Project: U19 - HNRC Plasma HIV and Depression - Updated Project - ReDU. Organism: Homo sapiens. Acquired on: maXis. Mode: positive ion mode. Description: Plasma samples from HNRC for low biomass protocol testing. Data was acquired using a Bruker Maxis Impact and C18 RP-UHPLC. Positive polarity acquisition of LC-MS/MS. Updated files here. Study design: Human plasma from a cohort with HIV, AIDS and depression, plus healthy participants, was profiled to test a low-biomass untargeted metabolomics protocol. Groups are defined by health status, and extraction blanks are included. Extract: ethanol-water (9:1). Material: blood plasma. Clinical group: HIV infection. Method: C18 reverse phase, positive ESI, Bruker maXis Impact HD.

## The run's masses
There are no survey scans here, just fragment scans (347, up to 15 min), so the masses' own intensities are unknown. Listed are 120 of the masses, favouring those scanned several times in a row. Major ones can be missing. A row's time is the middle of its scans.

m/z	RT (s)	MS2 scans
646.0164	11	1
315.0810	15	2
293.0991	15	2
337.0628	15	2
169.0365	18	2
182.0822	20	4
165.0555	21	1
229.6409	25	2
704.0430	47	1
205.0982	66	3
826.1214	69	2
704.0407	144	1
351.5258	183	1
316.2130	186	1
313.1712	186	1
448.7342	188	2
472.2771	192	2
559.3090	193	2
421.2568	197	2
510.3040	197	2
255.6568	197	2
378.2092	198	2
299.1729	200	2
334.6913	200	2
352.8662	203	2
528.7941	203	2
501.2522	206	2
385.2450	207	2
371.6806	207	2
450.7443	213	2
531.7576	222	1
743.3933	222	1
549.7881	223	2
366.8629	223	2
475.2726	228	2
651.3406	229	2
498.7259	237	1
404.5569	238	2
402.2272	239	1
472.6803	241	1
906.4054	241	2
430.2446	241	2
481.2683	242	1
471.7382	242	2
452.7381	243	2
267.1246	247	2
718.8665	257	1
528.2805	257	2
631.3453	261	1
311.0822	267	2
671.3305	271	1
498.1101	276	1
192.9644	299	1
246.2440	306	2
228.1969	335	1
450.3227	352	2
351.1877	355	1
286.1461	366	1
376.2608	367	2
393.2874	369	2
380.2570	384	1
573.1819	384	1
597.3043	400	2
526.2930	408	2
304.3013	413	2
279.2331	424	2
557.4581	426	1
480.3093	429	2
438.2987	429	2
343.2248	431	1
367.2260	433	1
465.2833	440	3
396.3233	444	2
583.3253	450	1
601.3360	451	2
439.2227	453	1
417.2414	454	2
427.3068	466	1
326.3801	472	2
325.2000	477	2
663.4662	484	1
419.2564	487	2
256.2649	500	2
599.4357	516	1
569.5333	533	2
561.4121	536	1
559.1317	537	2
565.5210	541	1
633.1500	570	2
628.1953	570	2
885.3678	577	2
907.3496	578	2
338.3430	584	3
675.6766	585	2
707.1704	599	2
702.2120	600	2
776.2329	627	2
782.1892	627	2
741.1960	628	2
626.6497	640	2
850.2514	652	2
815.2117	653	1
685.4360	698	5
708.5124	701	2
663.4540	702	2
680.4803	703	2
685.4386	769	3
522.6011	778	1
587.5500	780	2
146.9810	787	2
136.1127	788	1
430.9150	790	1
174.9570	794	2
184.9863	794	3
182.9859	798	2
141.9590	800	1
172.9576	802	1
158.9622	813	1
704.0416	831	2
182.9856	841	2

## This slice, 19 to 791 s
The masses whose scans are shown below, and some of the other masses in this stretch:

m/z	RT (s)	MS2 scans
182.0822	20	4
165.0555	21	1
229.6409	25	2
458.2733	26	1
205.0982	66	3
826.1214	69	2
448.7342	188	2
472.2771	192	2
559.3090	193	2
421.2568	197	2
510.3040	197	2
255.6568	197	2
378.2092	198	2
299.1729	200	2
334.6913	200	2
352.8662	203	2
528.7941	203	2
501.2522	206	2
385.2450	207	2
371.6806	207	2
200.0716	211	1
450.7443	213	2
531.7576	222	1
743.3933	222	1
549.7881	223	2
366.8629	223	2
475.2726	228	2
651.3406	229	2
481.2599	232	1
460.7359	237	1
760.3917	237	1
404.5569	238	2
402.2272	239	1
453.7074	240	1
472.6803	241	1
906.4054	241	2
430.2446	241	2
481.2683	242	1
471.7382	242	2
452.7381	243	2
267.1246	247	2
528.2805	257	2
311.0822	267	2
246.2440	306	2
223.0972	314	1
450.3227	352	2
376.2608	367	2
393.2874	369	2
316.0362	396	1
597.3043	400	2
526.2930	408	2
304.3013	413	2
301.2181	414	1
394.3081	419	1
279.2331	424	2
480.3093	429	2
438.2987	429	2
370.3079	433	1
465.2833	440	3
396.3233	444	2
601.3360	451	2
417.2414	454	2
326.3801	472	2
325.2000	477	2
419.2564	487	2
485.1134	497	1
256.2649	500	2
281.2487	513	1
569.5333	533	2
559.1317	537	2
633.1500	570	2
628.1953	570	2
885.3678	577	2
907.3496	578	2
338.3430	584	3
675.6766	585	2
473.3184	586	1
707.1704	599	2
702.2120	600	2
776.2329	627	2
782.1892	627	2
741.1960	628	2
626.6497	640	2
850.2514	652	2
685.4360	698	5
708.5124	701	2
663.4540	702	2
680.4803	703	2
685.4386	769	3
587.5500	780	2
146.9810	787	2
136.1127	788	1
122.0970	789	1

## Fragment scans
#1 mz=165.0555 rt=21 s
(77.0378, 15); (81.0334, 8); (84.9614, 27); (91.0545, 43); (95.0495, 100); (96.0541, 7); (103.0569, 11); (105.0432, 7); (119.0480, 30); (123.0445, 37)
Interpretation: Composition C9H9O3+; not identified further. (p = 1.00).
Peak assignments:
- 123.0445 C7H7O2+ (loss of C2H2O)
- 119.0480 C8H7O+ (loss of CH2O2)
- 95.0495 C6H7O+ (loss of C3H2O2)
- 91.0545 C7H7+ (loss of C2H2O3)
- 81.0334 C5H5O+ (loss of C4H4O2)
- 77.0378 C6H5+ (loss of C3H4O3)

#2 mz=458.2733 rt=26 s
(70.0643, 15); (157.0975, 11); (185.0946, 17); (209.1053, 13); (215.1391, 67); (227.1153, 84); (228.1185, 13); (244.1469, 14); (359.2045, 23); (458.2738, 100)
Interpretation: C19H36N7O6+; most likely C19H35N7O6 as [M+H]+. No structure assigned. (p = 0.96). Likely class: Polypeptides.
Peak assignments:
- 458.2738 C19H36N7O6+ (precursor)
- 359.2045 C14H27N6O5+ (loss of C5H9NO)
- 227.1153 C9H15N4O3+
- 215.1391 C10H19N2O3+
- 157.0975 C7H13N2O2+
- 70.0643 C4H8N+
Candidates for C19H35N7O6 [M+H]+, with the chance of each:
- CC(C)C(NC(=O)C1CCCN1C(=O)C(CCCNC(=N)N)NC(=O)C(N)CO)C(=O)O (in silico), p=20%
- other, p=80%

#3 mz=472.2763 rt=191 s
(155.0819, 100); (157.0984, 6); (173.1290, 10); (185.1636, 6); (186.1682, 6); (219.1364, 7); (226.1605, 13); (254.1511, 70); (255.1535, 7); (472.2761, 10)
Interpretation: C21H38N5O7+; most likely C21H37N5O7 as [M+H]+. No structure assigned. (p = 0.91). Likely class: Polypeptides.
Peak assignments:
- 472.2761 C21H38N5O7+ (precursor)
- 254.1511 C12H20N3O3+
- 226.1605 C16H20N+
- 173.1290 C8H17N2O2+
- 157.0984 C7H13N2O2+
- 155.0819 C7H11N2O2+

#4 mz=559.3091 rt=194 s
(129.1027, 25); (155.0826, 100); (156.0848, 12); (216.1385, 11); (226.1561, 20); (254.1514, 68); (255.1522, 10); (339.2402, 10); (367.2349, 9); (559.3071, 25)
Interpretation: C24H43N6O9+; most likely C24H42N6O9 as [M+H]+. No structure assigned. (p = 0.94). Likely class: Polypeptides.
Peak assignments:
- 559.3071 C24H43N6O9+ (precursor)
- 254.1514 C12H20N3O3+
- 226.1561 C11H20N3O2+
- 216.1385 C14H18NO+
- 155.0826 C7H11N2O2+
- 129.1027 C6H13N2O+
Candidates for C24H42N6O9 [M+H]+, with the chance of each:
- CC(C)CC(NC(=O)C(NC(=O)CNC(=O)C1CCCN1)C(C)C)C(=O)NC(CO)C(=O)NC(CO)C(=O)O, p=23%
- CCC(C)C(NC(=O)C(NC(=O)CNC(=O)C1CCCN1)C(C)C)C(=O)NC(CO)C(=O)NC(CO)C(=O)O (in silico), p=4%
- other, p=73%

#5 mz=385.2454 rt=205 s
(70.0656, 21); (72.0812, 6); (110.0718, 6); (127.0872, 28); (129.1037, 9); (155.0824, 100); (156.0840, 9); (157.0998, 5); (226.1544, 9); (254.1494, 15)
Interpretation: C18H33N4O5+; most likely C18H32N4O5 as [M+H]+. No structure assigned. (p = 1.00). Likely class: Polypeptides.
Peak assignments:
- 254.1494 C12H20N3O3+ (loss of C6H13NO2)
- 226.1544 C11H20N3O2+ (loss of C7H13NO3)
- 155.0824 C7H11N2O2+
- 129.1037 C6H13N2O+
- 127.0872 C6H11N2O+
- 110.0718 C5H8N3+
- 72.0812 C4H10N+
- 70.0656 C4H8N+
Candidates for C18H32N4O5 [M+H]+, with the chance of each:
- CC(C)CC(NC(=O)C(NC(=O)CNC(=O)C1CCCN1)C(C)C)C(=O)O (in silico), p=10%
- CCC(C)C(NC(=O)C(NC(=O)CNC(=O)C1CCCN1)C(C)C)C(=O)O (in silico), p=7%
- other, p=83%

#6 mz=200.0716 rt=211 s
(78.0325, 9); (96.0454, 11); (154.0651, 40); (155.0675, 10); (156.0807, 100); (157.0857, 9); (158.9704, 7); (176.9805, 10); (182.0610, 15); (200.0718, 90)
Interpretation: C12H10NO2+; most likely C12H9NO2 as [M+H]+. No structure assigned. (p = 0.98).
Peak assignments:
- 200.0718 C12H10NO2+ (precursor)
- 182.0610 C12H8NO+ (loss of H2O)
- 156.0807 C11H10N+ (loss of CO2)
- 154.0651 C11H8N+ (loss of CH2O2)
- 96.0454 C5H6NO+ (loss of C7H4O)
- 78.0325 C5H4N+ (loss of C7H6O2)
Candidates for C12H9NO2 [M+H]+, with the chance of each:
- 4-pyridin-2-ylbenzoic acid, O=C(O)c1ccc(-c2ccccn2)cc1, p=28%
- other, p=72%

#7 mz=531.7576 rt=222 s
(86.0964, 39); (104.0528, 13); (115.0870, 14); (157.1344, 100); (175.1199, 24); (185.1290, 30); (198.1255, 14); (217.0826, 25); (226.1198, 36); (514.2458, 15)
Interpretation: Low-mass fragments fit 115.0870 C5H11N2O+, 86.0964 C5H12N+. Often a marker: 86.0964 (leucine or isoleucine immonium); isomers are possible. No formula scored well. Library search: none.

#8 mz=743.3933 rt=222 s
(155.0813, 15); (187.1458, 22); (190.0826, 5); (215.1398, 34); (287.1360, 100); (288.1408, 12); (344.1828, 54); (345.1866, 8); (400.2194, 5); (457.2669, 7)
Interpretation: C32H55N8O12+; most likely C32H54N8O12 as [M+H]+. No structure assigned. (p = 0.93). Likely class: Carboxylic acids and derivatives.
Peak assignments:
- 215.1398 C10H19N2O3+
- 187.1458 C9H19N2O2+
- 155.0813 C7H11N2O2+

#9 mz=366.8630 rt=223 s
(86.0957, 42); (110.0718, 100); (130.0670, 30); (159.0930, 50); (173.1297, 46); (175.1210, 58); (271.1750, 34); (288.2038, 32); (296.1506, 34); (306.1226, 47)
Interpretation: Low-mass fragments fit 86.0957 C5H12N+. Often a marker: 86.0957 (leucine or isoleucine immonium); isomers are possible. No formula scored well. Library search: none.

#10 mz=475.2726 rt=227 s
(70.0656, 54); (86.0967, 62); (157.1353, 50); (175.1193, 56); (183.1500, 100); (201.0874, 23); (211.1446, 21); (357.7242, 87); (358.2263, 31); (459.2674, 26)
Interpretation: Low-mass fragments fit 157.1353 C8H17N2O+, 86.0967 C5H12N+, 70.0656 C4H8N+. Often a marker: 86.0967 (leucine or isoleucine immonium), 70.0656 (proline immonium); isomers are possible. No formula scored well. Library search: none.

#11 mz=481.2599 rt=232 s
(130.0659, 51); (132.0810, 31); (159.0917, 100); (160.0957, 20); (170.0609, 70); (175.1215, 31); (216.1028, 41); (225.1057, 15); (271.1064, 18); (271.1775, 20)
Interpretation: Low-mass fragments fit 130.0659 C9H8N+. Often a marker: 130.0659 (indole methylene); isomers are possible. No formula scored well. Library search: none.

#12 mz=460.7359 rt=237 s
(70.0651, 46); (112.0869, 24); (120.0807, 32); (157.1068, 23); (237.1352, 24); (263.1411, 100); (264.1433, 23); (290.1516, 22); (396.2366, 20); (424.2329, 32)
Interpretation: Low-mass fragments fit 70.0651 C4H8N+. Often a marker: 70.0651 (proline immonium); isomers are possible. No formula scored well. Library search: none.

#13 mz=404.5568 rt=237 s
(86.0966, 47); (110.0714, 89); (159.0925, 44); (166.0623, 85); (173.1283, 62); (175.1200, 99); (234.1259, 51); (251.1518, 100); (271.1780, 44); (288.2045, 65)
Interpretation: Low-mass fragments fit 86.0966 C5H12N+. Often a marker: 86.0966 (leucine or isoleucine immonium); isomers are possible. No formula scored well. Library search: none.

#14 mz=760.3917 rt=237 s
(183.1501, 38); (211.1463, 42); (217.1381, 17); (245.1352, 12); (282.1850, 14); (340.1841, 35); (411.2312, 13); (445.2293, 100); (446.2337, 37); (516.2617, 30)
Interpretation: C33H58N7O11S+; most likely C33H57N7O11S as [M+H]+. No structure assigned. (p = 0.73). Likely class: Polypeptides.
Peak assignments:
- 217.1381 C10H21N2OS+
- 211.1463 C11H19N2O2+
- 183.1501 C10H19N2O+

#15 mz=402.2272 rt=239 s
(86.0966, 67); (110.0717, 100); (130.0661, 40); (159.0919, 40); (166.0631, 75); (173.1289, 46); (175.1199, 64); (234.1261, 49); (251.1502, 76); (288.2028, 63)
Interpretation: Low-mass fragments fit 130.0661 C9H8N+, 86.0966 C5H12N+. Often a marker: 130.0661 (indole methylene), 86.0966 (leucine or isoleucine immonium); isomers are possible. No formula scored well. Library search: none.

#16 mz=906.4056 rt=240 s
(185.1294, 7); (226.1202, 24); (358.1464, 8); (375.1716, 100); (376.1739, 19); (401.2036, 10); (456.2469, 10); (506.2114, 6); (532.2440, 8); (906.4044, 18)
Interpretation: Tentatively CSCCC(NC(=O)C(CCC(N)=O)NC(=O)C1CCCN1C(=O)C(CCSC)NC(=O)C(CC(=O)O)NC(=O)C(NC(=O)C(CC(C)C)NC(=O)C(C)N)C(C)O)C(=O)O or a related isomer (C37H63N9O13S2, [M+H]+). (p = 0.52).
Peak assignments:
- 906.4044 C37H64N9O13S2+ (precursor)
- 185.1294 C9H17N2O2+
Candidates for C37H63N9O13S2 [M+H]+, with the chance of each:
- CSCCC(NC(=O)C(CCC(N)=O)NC(=O)C1CCCN1C(=O)C(CCSC)NC(=O)C(CC(=O)O)NC(=O)C(NC(=O)C(CC(C)C)NC(=O)C(C)N)C(C)O)C(=O)O, p=40%
- CSCCC(NC(=O)C(CCC(N)=O)NC(=O)C1CCCN1C(=O)C(CCSC)NC(=O)C(CC(=O)O)NC(=O)C(NC(=O)C(C)NC(=O)C(N)CC(C)C)C(C)O)C(=O)O (in silico), p=3%
- other, p=57%

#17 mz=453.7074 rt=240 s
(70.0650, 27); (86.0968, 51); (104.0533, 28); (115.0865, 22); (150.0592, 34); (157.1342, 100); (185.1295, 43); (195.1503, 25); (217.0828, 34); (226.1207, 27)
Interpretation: Low-mass fragments fit 115.0865 C5H11N2O+, 86.0968 C5H12N+, 70.0650 C4H8N+. Often a marker: 86.0968 (leucine or isoleucine immonium), 70.0650 (proline immonium); isomers are possible. No formula scored well. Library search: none.

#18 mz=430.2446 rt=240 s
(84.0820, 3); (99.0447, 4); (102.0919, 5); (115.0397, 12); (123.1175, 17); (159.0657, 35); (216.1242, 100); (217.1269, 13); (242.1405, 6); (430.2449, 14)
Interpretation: [M+H]+ of C21H35NO8, probably COC(=O)CCC(=O)OCCN1C(C)(C)CC(OC(=O)CCC(=O)OC)CC1(C)C. (p = 0.78). Likely class: Carboxylic acids and derivatives.
Peak assignments:
- 430.2449 C21H36NO8+ (precursor)
- 242.1405 C12H20NO4+ (loss of C9H16O4)
- 216.1242 C10H18NO4+
- 159.0657 C7H11O4+ (*CCOC(=O)CCC(=O)OC)
- 123.1175 C9H15+
- 115.0397 C5H7O3+ (*C(=O)CCC(=O)OC)
- 102.0919 C5H12NO+
- 99.0447 C5H7O2+
Candidates for C21H35NO8 [M+H]+, with the chance of each:
- COC(=O)CCC(=O)OCCN1C(C)(C)CC(OC(=O)CCC(=O)OC)CC1(C)C, p=78%
- other, p=22%

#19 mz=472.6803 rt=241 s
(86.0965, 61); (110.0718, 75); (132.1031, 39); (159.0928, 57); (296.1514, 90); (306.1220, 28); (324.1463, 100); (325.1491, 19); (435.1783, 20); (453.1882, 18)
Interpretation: Low-mass fragments fit 86.0965 C5H12N+. Often a marker: 86.0965 (leucine or isoleucine immonium); isomers are possible. No formula scored well. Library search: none.

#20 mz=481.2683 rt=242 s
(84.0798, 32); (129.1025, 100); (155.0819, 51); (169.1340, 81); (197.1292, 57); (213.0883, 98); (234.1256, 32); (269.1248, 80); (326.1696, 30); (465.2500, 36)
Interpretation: Best ion formula, uncertain: C23H37N4O7+. The call may need more than this one scan. (p = 0.61).
Peak assignments:
- 326.1696 C15H24N3O5+ (loss of C8H13NO2)
- 269.1248 C11H17N4O4+
- 234.1256 C12H16N3O2+
- 213.0883 C9H13N2O4+
- 197.1292 C10H17N2O2+
- 169.1340 C9H17N2O+
- 155.0819 C7H11N2O2+
- 129.1025 C6H13N2O+
- 84.0798 C5H10N+

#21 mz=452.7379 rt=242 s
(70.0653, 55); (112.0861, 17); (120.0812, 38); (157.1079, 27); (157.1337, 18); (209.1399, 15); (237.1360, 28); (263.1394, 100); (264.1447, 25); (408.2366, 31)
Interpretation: Low-mass fragments fit 70.0653 C4H8N+. Often a marker: 70.0653 (proline immonium); isomers are possible. No formula scored well. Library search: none.

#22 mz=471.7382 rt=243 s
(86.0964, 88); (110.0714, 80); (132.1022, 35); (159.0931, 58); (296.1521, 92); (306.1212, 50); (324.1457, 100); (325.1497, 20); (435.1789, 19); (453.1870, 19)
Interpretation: Low-mass fragments fit 86.0964 C5H12N+. Often a marker: 86.0964 (leucine or isoleucine immonium); isomers are possible. No formula scored well. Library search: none.

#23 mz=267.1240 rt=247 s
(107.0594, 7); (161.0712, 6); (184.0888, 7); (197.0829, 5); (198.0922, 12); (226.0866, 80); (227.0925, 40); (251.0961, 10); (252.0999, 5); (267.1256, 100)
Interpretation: Neutral formula C15H14N4O ([M+H]+); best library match Nevirapine, SMILES Cc1ccnc2c1NC(=O)c1cccnc1N2C1CC1.
Peak assignments:
- 267.1256 C15H15N4O+ (precursor)
- 251.0961 C14H11N4O+ (loss of CH4)
- 198.0922 C13H12NO+ (loss of C2H3N3)
- 197.0829 C11H9N4+ (loss of C4H6O)
- 161.0712 C9H9N2O+ (loss of C6H6N2)
- 107.0594 C6H7N2+ (loss of C9H8N2O)

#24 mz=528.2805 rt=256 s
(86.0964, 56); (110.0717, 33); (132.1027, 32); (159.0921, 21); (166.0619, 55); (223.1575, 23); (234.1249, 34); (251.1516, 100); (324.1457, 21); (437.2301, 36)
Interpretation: Low-mass fragments fit 86.0964 C5H12N+. Often a marker: 86.0964 (leucine or isoleucine immonium); isomers are possible. No formula scored well. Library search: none.

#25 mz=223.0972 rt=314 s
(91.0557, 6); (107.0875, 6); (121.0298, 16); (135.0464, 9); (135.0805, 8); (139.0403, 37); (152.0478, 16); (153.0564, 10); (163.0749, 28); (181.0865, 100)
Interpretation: Composition C12H15O4+; not identified further. (p = 1.00). Likely class: Fatty Acyls.
Peak assignments:
- 181.0865 C10H13O3+ (loss of C2H2O)
- 163.0749 C10H11O2+ (loss of C2H4O2)
- 153.0564 C8H9O3+ (loss of C4H6O)
- 139.0403 C7H7O3+ (loss of C5H8O)
- 135.0805 C9H11O+ (loss of C3H4O3)
- 121.0298 C7H5O2+ (loss of C5H10O2)
- 107.0875 C8H11+ (loss of C4H4O4)
- 91.0557 C7H7+ (loss of C5H8O4)

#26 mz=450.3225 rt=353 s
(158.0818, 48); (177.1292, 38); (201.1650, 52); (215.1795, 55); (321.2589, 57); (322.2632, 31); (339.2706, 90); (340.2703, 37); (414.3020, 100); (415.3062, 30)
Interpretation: C26H43NO5, [M+H]+: Glycoursodeoxycholic acid or an isomer (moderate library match). C1C(O)C2C(CCC3(C)C(C(C)CCC(=O)NCC(=O)O)CCC23)C2(C)CCC(O)CC12 Could also be glycodeoxycholic acid (CC(CCC(=O)NCC(=O)O)C1CCC2C3CCC4CC(O)CCC4(C)C3CC(O)C12C). Compound class: Lipids and lipid-like molecules / Steroids and steroid derivatives.
Peak assignments:
- 414.3020 C26H40NO3+ (loss of 2 H2O)
- 339.2706 C24H35O+
- 321.2589 C24H33+
- 215.1795 C16H23+
- 201.1650 C15H21+
- 177.1292 C12H17O+
- 158.0818 C7H12NO3+

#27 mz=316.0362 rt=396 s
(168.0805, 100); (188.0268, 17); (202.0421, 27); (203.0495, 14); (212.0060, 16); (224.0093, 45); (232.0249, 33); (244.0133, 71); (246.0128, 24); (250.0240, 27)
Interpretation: Formula C14H9ClF3NO2, ion [M+H]+. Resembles Efavirenz (O=C1Nc2ccc(Cl)cc2C(C#CC2CC2)(C(F)(F)F)O1) but not peak for peak; possibly an isomer. (Benzoxazines).
Peak assignments:
- 244.0133 C11H6ClF3N+ (loss of C3H4O2)
- 212.0060 C10H5ClF2N+ (loss of C4H5FO2)
- 203.0495 C12H8FO2+ (loss of C2H2ClF2N)
- 168.0805 C12H10N+ (loss of C2ClF3O2)

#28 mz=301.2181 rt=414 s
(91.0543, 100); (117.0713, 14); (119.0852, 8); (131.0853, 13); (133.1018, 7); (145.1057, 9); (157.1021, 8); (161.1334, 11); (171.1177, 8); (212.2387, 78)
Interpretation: Composition C20H29O2+; not identified further. (p = 1.00).
Peak assignments:
- 171.1177 C13H15+ (loss of C7H14O2)
- 161.1334 C12H17+ (loss of C8H12O2)
- 157.1021 C12H13+ (loss of C8H16O2)
- 133.1018 C10H13+ (loss of C10H16O2)
- 131.0853 C10H11+ (loss of C10H18O2)
- 119.0852 C9H11+ (loss of C11H18O2)
- 117.0713 C9H9+ (loss of C11H20O2)
- 91.0543 C7H7+

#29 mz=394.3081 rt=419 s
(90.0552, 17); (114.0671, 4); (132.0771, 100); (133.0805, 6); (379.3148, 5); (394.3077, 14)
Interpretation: C22H40N3O3+; most likely C22H39N3O3 as [M+H]+. No structure assigned. (p = 0.96).
Peak assignments:
- 394.3077 C22H40N3O3+ (precursor)
- 132.0771 C4H10N3O2+
- 114.0671 C4H8N3O+
- 90.0552 C3H8NO2+

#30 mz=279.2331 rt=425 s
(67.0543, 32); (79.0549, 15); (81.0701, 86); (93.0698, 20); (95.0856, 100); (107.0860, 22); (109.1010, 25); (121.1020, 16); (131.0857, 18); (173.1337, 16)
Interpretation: [M+H]+ of FA 18:3, C18H30O2; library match, given at the level the spectrum supports. Double-bond position and branching are not determined. (fatty acid).
Peak assignments:
- 131.0857 C10H11+
- 121.1020 C9H13+ (loss of C9H18O2)
- 109.1010 C8H13+ (loss of C10H18O2)
- 107.0860 C8H11+ (loss of C10H20O2)
- 95.0856 C7H11+ (loss of C11H20O2)
- 93.0698 C7H9+ (loss of C11H22O2)
- 81.0701 C6H9+ (loss of C12H22O2)
- 79.0549 C6H7+
- 67.0543 C5H7+

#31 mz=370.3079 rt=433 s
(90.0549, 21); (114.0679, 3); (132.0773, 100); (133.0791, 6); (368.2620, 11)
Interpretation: C20H40N3O3+; most likely C20H39N3O3 as [M+H]+. No structure assigned. (p = 0.98). Likely class: Carboxylic acids and derivatives.
Peak assignments:
- 132.0773 C4H10N3O2+
- 90.0549 C3H8NO2+

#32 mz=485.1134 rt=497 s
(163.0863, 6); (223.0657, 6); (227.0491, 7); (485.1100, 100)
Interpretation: Composition C23H21F3N2NaO3S+; not identified further. Another ion of the same compound would help confirm this. (p = 0.90)

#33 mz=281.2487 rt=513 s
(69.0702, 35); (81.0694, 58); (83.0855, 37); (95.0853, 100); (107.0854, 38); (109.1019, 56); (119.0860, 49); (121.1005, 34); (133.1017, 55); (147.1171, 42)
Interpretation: Composition C18H33O2+; not identified further. (p = 1.00). Likely class: Fatty Acyls.
Peak assignments:
- 147.1171 C11H15+
- 133.1017 C10H13+
- 121.1005 C9H13+ (loss of C9H20O2)
- 119.0860 C9H11+
- 109.1019 C8H13+ (loss of C10H20O2)
- 107.0854 C8H11+ (loss of C10H22O2)
- 95.0853 C7H11+ (loss of C11H22O2)
- 83.0855 C6H11+ (loss of C12H22O2)
- 81.0694 C6H9+
- 69.0702 C5H9+

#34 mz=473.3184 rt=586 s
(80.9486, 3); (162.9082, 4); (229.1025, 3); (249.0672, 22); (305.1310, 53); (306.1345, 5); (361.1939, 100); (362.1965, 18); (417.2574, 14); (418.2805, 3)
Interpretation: C29H46O3P+; most likely C29H45O3P as [M+H]+. No structure assigned. (p = 0.94). Likely class: Benzene and substituted derivatives.
Peak assignments:
- 417.2574 C25H38O3P+ (loss of C4H8)
- 361.1939 C21H30O3P+ (loss of C8H16)
- 305.1310 C17H22O3P+ (loss of C12H24)
- 249.0672 C13H14O3P+
Candidates for C29H45O3P [M+H]+, with the chance of each:
- CC(C)(C)c1ccc(OP(C)(=O)Oc2ccc(C(C)(C)C)cc2C(C)(C)C)c(C(C)(C)C)c1, p=25%
- bis(2,4-ditert-butylphenyl) methyl phosphite, COP(Oc1ccc(C(C)(C)C)cc1C(C)(C)C)Oc1ccc(C(C)(C)C)cc1C(C)(C)C, p=14%
- Cc1cc(C(C)(C)C)c(OP(O)Oc2ccc(C(C)(C)C)cc2C(C)(C)C)c(C(C)(C)C)c1, p=11%
- other, p=50%

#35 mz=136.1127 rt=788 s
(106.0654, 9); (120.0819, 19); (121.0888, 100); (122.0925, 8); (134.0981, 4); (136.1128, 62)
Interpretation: Composition C9H14N+; not identified further. (p = 1.00). Likely class: Pyridines and derivatives.
Peak assignments:
- 136.1128 C9H14N+ (precursor)
- 120.0819 C8H10N+ (loss of CH4)
- 106.0654 C7H8N+ (loss of C2H6)

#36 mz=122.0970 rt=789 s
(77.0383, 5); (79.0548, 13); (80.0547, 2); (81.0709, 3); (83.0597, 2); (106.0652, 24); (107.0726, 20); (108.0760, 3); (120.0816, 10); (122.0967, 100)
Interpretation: C8H12N+; most likely C8H11N as [M+H]+. No structure assigned. (p = 0.89).
Peak assignments:
- 122.0967 C8H12N+ (precursor)
- 106.0652 C7H8N+ (loss of CH4)
- 81.0709 C6H9+ (loss of C2H3N)
- 79.0548 C6H7+ (loss of C2H5N)
- 77.0383 C6H5+ (loss of C2H7N)
Candidates for C8H11N [M+H]+, with the chance of each:
- 2,4,6-Trimethylpyridine, Cc1cc(C)nc(C)c1, p=21%
- 3,5-Xylidine, Cc1cc(C)cc(N)c1, p=4%
- 2,3-Xylidine, Cc1cccc(N)c1C, p=3%
- 2,4-Dimethylaniline, Cc1ccc(N)c(C)c1, p=3%
- other, p=69%

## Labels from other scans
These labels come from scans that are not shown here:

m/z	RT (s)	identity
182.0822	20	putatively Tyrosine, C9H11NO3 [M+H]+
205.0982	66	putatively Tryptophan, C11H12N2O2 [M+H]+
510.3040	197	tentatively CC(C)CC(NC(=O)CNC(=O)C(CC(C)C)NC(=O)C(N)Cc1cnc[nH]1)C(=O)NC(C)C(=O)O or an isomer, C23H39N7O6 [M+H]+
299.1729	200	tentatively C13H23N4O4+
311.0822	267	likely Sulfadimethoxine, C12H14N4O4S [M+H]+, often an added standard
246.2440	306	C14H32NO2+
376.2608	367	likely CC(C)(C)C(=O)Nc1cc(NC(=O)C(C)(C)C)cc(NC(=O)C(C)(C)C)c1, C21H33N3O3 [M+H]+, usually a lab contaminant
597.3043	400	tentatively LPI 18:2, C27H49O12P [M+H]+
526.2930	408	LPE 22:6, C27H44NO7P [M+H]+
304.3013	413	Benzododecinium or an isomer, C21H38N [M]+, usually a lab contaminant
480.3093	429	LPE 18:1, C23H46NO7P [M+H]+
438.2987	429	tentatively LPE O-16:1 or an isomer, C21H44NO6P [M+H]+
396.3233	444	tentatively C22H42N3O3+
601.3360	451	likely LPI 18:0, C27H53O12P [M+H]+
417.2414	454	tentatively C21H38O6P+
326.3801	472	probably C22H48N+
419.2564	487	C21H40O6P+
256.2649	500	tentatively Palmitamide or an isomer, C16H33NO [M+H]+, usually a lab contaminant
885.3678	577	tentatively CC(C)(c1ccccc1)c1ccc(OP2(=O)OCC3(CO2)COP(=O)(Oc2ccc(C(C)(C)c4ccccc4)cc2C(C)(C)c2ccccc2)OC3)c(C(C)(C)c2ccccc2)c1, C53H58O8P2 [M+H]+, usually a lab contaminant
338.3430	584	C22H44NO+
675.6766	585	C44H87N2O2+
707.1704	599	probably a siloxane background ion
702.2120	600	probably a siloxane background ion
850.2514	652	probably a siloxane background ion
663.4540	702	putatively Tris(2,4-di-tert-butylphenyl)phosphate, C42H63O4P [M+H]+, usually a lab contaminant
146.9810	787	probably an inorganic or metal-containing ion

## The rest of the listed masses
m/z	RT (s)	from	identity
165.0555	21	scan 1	C9H9O3+
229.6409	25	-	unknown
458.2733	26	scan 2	probably C19H35N7O6 [M+H]+
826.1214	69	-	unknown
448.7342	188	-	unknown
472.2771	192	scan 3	probably C21H37N5O7 [M+H]+
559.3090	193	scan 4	probably C24H42N6O9 [M+H]+
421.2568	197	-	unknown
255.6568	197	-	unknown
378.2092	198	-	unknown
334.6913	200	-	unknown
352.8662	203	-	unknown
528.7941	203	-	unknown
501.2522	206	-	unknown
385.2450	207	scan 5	probably C18H32N4O5 [M+H]+
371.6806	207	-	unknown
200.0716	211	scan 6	probably C12H9NO2 [M+H]+
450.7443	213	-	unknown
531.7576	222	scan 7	unknown
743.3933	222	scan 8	probably C32H54N8O12 [M+H]+
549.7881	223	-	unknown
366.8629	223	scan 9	unknown
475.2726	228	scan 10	unknown
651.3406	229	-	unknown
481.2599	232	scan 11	unknown
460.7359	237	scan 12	unknown
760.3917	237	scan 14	probably C33H57N7O11S [M+H]+
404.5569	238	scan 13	unknown
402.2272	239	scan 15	unknown
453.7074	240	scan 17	unknown
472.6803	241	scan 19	unknown
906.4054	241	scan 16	tentatively CSCCC(NC(=O)C(CCC(N)=O)NC(=O)C1CCCN1C(=O)C(CCSC)NC(=O)C(CC(=O)O)NC(=O)C(NC(=O)C(CC(C)C)NC(=O)C(C)N)C(C)O)C(=O)O or an isomer, C37H63N9O13S2 [M+H]+
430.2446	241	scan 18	likely COC(=O)CCC(=O)OCCN1C(C)(C)CC(OC(=O)CCC(=O)OC)CC1(C)C, C21H35NO8 [M+H]+, usually a lab contaminant
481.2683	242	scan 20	tentatively C23H37N4O7+
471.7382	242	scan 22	unknown
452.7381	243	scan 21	unknown
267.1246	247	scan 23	putatively Nevirapine, C15H14N4O [M+H]+
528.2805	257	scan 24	unknown
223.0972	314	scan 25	C12H15O4+
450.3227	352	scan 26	tentatively Glycoursodeoxycholic acid or an isomer, C26H43NO5 [M+H]+
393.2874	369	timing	probably [M+NH4]+ of the molecule that gives 376.2608 (C21H33N3O3), usually a lab contaminant
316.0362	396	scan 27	tentatively Efavirenz or an isomer, C14H9ClF3NO2 [M+H]+
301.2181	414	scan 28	C20H29O2+
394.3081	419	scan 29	probably C22H39N3O3 [M+H]+
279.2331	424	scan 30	putatively FA 18:3, C18H30O2 [M+H]+
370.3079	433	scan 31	probably C20H39N3O3 [M+H]+
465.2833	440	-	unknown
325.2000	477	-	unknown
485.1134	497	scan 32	probably C23H21F3N2NaO3S+
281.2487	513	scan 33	C18H33O2+
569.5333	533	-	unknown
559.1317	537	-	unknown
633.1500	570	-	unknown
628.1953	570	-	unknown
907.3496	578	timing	probably [M+Na]+ of the molecule that gives 885.3678 (C53H58O8P2), usually a lab contaminant
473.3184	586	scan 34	probably C29H45O3P [M+H]+
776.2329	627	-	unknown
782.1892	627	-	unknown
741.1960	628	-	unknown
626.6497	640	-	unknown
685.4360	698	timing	probably [M+Na]+ of the molecule that gives 663.4540 (putatively Tris(2,4-di-tert-butylphenyl)phosphate), usually a lab contaminant
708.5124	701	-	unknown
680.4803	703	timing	probably [M+NH4]+ of the molecule that gives 663.4540 (putatively Tris(2,4-di-tert-butylphenyl)phosphate), usually a lab contaminant
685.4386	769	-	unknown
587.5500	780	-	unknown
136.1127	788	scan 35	C9H14N+
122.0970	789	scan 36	probably C8H11N [M+H]+

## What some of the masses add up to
- At 367 s, 2 masses probably come from one molecule, likely CC(C)(C)C(=O)Nc1cc(NC(=O)C(C)(C)C)cc(NC(=O)C(C)(C)C)c1 (C21H33N3O3), usually a lab contaminant: 376.2608 [M+H]+ and 393.2874 [M+NH4]+.
- At 577 s, 2 masses probably come from one molecule, tentatively CC(C)(c1ccccc1)c1ccc(OP2(=O)OCC3(CO2)COP(=O)(Oc2ccc(C(C)(C)c4ccccc4)cc2C(C)(C)c2ccccc2)OC3)c(C(C)(C)c2ccccc2)c1 (C53H58O8P2), usually a lab contaminant: 885.3678 [M+H]+ and 907.3496 [M+Na]+.
- At 702 s, 3 masses probably come from one molecule, putatively Tris(2,4-di-tert-butylphenyl)phosphate (C42H63O4P), usually a lab contaminant: 663.4540 [M+H]+, 685.4360 [M+Na]+ and 680.4803 [M+NH4]+.